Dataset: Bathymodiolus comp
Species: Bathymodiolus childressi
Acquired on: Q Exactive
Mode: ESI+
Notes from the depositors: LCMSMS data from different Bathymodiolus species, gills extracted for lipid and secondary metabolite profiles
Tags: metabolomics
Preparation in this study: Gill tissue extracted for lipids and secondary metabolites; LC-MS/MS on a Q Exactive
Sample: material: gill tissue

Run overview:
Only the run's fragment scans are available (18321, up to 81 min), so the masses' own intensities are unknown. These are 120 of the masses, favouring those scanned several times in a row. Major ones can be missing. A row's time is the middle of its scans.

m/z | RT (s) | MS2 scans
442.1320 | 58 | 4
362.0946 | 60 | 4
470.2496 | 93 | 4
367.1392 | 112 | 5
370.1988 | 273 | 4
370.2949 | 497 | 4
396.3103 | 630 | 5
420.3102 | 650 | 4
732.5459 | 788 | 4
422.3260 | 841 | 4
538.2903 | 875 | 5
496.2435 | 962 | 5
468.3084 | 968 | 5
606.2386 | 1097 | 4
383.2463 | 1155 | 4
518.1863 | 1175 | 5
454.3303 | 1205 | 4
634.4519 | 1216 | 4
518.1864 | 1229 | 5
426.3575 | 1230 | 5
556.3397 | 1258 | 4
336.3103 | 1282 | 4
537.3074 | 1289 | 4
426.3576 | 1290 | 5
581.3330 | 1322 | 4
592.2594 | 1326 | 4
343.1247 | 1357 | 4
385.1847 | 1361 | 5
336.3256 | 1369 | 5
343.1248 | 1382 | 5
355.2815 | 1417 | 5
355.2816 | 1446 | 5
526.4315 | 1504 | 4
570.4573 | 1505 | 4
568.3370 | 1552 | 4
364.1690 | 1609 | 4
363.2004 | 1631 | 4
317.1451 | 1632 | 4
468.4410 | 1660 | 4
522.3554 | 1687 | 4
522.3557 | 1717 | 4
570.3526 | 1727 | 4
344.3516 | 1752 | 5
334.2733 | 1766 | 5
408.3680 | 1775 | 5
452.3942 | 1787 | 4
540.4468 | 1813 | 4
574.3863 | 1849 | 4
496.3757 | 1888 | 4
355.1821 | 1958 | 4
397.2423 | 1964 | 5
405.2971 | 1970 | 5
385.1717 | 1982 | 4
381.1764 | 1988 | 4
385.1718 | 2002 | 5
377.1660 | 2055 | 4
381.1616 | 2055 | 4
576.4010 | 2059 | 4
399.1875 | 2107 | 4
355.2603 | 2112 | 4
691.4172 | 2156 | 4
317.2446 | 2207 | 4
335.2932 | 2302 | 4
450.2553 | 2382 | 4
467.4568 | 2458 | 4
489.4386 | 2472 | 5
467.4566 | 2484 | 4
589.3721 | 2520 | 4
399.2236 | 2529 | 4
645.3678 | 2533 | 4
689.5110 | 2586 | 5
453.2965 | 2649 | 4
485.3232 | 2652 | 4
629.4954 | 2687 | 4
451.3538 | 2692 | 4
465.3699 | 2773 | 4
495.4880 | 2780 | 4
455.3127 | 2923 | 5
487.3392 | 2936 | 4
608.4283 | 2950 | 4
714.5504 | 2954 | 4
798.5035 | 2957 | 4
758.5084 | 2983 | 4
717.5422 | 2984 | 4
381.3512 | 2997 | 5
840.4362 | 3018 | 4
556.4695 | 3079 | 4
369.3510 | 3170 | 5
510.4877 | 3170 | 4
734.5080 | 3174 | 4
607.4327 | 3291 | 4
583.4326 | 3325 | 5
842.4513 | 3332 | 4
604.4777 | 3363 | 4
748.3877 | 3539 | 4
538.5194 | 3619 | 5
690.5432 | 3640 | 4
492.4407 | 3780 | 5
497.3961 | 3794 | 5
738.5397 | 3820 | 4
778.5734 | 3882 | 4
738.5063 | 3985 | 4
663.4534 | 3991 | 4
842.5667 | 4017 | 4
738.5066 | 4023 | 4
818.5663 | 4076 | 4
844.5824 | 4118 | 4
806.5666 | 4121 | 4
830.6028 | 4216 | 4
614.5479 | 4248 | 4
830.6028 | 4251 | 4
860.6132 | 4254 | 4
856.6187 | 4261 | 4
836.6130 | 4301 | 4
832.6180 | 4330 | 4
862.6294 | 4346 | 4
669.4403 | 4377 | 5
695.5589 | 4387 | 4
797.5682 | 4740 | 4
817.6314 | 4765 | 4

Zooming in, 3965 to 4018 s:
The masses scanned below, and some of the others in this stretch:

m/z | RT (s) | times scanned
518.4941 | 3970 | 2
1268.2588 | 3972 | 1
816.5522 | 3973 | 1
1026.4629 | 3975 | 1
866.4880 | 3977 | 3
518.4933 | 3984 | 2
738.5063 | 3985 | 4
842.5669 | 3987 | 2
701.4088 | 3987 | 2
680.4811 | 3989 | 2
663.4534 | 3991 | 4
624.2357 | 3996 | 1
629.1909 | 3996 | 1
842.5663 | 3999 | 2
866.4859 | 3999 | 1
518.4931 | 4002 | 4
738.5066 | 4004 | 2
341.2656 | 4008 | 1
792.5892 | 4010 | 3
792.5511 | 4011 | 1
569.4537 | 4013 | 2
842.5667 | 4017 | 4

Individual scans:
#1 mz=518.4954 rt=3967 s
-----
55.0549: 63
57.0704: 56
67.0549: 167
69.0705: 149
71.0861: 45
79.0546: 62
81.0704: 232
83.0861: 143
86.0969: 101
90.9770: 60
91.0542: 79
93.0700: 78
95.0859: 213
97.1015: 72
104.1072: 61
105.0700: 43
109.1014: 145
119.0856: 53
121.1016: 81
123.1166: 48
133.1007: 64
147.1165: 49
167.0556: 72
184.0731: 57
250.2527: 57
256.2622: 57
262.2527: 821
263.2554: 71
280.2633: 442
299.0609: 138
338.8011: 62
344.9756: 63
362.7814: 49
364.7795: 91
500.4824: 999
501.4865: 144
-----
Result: Fragment formulas: 500.4824 C34H62NO+, 280.2633 C18H34NO+, 262.2527 C18H32N+, 95.0859 C7H11+, 81.0704 C6H9+, 67.0549 C5H7+. C34H64NO2+; most likely C34H65NO3 as [M+H-H2O]+. No structure assigned.

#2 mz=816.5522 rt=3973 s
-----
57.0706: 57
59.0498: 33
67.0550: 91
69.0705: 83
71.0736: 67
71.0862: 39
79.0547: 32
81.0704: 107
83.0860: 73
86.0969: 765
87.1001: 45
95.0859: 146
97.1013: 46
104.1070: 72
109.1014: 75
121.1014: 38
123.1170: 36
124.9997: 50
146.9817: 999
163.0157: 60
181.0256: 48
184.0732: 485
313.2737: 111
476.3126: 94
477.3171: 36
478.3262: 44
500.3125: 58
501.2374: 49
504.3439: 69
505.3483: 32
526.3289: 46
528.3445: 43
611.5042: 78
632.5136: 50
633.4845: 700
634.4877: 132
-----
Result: C45H80NNaO8P+; most likely C45H80NO8P as [M+Na]+. No structure assigned. A better scan would help confirm this.

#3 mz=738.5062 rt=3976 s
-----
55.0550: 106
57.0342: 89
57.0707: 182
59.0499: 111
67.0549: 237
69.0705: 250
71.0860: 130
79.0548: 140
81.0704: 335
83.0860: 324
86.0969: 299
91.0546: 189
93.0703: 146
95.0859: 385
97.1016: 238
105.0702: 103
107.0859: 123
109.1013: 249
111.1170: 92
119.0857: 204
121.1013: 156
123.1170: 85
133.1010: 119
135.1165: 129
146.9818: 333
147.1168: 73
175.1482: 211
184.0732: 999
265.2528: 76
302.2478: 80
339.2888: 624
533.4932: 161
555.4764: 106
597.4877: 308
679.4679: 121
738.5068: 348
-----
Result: The ion is C41H73NO8P+. Class: Glycerophospholipids.

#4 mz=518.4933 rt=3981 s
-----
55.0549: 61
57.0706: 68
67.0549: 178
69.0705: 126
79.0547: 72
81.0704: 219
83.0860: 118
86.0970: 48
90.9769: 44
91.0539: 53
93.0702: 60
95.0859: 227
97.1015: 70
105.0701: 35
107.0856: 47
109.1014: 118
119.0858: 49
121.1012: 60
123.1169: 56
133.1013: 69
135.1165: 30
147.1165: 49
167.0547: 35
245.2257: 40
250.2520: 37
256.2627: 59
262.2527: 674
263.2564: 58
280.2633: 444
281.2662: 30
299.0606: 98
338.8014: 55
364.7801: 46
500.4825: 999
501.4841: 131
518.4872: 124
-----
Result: The ion is C34H64NO2+.

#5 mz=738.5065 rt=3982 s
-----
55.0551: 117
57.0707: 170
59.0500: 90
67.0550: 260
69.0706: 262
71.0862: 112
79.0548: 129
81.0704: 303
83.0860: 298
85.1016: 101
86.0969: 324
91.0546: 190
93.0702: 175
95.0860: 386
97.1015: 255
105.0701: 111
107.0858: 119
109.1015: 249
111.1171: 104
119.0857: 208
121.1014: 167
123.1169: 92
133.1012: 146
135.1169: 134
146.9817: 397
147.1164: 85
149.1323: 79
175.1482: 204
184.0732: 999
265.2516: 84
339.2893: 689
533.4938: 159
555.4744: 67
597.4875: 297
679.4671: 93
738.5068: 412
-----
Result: Fragments: 339.2893 C21H39O3+, 184.0732 C5H15NO4P+, 95.0860 C7H11+, 86.0969 C5H12N+. The ion is C41H73NO8P+. Class: Glycerophospholipids.

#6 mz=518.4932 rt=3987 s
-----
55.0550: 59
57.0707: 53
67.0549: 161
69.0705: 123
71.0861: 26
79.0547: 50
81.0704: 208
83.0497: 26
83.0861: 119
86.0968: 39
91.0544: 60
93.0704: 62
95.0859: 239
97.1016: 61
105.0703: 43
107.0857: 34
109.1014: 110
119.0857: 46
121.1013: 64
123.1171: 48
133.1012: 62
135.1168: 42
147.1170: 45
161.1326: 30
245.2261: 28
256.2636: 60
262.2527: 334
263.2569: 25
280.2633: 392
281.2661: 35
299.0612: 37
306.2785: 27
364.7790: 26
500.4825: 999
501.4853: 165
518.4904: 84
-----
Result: Fragments: 500.4825 C34H62NO+, 280.2633 C18H34NO+, 262.2527 C18H32N+, 95.0859 C7H11+, 81.0704 C6H9+, 67.0549 C5H7+. The ion is C34H64NO2+.

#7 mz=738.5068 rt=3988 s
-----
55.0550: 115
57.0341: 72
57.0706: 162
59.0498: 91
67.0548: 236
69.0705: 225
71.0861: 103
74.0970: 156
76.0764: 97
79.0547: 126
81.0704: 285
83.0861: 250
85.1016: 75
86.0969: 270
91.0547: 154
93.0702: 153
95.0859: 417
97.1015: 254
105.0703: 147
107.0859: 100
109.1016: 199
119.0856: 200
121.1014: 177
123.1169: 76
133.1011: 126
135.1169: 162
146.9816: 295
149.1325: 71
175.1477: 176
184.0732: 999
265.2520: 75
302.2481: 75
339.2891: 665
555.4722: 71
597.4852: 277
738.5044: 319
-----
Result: The ion is C41H73NO8P+. Class: Glycerophospholipids.

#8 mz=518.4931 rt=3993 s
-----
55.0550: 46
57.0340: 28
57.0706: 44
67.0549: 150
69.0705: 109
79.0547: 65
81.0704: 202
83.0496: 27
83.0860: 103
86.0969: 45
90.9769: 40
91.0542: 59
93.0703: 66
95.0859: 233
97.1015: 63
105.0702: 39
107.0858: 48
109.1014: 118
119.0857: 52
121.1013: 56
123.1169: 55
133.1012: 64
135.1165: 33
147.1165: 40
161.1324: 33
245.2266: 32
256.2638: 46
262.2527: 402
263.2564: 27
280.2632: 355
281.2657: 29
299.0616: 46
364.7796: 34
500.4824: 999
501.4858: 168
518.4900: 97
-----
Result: C34H64NO2+; most likely C34H65NO3 as [M+H-H2O]+. No structure assigned.

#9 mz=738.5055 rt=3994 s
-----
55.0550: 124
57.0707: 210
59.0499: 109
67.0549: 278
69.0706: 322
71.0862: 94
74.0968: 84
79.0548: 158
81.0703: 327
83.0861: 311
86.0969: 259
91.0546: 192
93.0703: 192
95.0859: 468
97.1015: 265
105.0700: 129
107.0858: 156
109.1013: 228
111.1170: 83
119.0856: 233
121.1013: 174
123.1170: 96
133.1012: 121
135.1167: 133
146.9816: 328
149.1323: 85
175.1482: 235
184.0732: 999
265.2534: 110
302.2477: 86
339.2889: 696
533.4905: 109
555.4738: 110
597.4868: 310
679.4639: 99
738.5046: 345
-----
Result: Peaks explained: 184.0732 C5H15NO4P+, 95.0859 C7H11+, 83.0861 C6H11+, 81.0703 C6H9+, 69.0706 C5H9+, 67.0549 C5H7+. The ion is C41H73NO8P+. Class: Glycerophospholipids.

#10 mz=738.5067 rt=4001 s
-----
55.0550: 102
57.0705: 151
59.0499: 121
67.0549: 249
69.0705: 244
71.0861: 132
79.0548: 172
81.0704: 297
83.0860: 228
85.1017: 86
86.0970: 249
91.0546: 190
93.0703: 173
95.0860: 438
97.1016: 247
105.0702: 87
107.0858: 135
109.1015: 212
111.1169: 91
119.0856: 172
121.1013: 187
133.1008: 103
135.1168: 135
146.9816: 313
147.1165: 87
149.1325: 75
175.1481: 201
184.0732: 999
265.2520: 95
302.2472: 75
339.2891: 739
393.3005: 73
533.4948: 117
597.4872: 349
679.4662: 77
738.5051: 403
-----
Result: The ion is C41H73NO8P+. Class: Glycerophospholipids.

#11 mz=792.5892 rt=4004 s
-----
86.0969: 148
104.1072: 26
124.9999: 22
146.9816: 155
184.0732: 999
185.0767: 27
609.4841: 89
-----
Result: Peaks explained: 184.0732 C5H15NO4P+, 86.0969 C5H12N+. Lipid PC O-38:6 (C46H82NO7P, [M+H]+); chains and positions are not fixed.

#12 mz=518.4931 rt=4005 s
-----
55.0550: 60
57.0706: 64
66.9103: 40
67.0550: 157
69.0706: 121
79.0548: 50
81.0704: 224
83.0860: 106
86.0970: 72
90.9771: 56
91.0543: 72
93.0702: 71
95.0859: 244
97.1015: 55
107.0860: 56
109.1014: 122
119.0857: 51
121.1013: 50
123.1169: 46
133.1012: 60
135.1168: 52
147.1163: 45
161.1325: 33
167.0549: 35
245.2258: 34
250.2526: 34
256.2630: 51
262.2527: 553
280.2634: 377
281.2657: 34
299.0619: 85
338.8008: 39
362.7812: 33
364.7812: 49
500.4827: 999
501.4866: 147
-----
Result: The ion is C34H64NO2+.

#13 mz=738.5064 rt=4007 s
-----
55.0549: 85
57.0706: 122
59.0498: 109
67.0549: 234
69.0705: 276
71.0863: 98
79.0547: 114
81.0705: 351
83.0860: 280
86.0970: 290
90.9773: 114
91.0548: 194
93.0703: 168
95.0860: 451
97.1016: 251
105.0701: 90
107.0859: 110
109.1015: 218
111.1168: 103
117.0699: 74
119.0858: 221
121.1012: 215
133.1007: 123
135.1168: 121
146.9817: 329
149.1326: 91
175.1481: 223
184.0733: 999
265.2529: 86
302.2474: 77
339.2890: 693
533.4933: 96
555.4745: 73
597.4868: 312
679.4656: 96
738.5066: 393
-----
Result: The ion is C41H73NO8P+. Class: Glycerophospholipids.

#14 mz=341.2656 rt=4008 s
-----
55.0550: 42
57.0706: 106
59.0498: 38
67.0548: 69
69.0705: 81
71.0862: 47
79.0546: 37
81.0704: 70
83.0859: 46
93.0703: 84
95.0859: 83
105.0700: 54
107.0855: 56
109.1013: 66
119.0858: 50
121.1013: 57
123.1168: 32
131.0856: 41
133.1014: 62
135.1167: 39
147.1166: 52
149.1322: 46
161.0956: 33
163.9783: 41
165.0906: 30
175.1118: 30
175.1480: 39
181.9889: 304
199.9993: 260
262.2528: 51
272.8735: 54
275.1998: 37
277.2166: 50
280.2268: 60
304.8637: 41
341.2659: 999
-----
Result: Small ions: 95.0859 C7H11+, 93.0703 C7H9+, 81.0704 C6H9+, 69.0705 C5H9+, 67.0548 C5H7+.

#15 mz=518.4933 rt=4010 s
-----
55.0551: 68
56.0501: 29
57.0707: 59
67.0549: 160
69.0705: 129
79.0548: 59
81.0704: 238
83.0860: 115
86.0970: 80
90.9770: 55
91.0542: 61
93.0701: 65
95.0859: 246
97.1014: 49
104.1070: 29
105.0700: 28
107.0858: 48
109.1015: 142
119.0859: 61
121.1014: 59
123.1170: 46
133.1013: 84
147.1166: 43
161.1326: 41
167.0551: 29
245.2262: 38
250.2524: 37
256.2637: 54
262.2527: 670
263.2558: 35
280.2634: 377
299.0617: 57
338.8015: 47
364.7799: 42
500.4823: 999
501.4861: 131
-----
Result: Assigned ions: 500.4823 C34H62NO+, 280.2634 C18H34NO+, 262.2527 C18H32N+, 95.0859 C7H11+. The ion is C34H64NO2+.

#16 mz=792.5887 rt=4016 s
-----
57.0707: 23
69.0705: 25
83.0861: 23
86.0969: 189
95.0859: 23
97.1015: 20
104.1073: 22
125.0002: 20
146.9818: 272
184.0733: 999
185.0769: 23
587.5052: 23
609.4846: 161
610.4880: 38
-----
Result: Probably PC O-38:6, C46H82NO7P, as [M+H]+.

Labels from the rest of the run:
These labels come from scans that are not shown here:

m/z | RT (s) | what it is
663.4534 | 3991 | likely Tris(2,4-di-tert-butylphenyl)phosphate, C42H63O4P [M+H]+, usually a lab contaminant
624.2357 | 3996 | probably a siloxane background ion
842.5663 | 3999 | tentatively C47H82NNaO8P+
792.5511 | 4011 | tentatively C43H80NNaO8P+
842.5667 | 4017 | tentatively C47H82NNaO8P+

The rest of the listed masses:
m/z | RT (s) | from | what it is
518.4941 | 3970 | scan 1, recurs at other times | probably C34H65NO3 [M+H-H2O]+ (perhaps background, or a peak's tail)
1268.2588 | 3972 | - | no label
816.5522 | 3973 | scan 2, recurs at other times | probably C45H80NO8P [M+Na]+ (perhaps background, or a peak's tail)
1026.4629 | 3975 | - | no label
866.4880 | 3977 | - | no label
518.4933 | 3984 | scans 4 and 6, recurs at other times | C34H64NO2+ (perhaps background, or a peak's tail)
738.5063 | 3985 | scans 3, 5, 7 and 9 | C41H73NO8P+
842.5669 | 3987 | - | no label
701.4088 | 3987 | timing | probably [M+K]+ of the molecule that gives 663.4534 (likely Tris(2,4-di-tert-butylphenyl)phosphate), usually a lab contaminant
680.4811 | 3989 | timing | probably [M+NH4]+ of the molecule that gives 663.4534 (likely Tris(2,4-di-tert-butylphenyl)phosphate), usually a lab contaminant
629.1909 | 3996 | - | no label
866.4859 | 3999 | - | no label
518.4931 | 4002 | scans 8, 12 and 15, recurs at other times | probably C34H65NO3 [M+H-H2O]+ (perhaps background, or a peak's tail)
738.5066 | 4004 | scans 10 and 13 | C41H73NO8P+
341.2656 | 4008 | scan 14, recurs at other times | no label (perhaps background, or a peak's tail)
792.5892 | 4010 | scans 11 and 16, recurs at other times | PC O-38:6, C46H82NO7P [M+H]+ (perhaps background, or a peak's tail)
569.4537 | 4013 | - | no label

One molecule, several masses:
- At 3991 s, 3 masses probably come from one molecule, likely Tris(2,4-di-tert-butylphenyl)phosphate (C42H63O4P), usually a lab contaminant: 663.4534 [M+H]+, 680.4811 [M+NH4]+ and 701.4088 [M+K]+.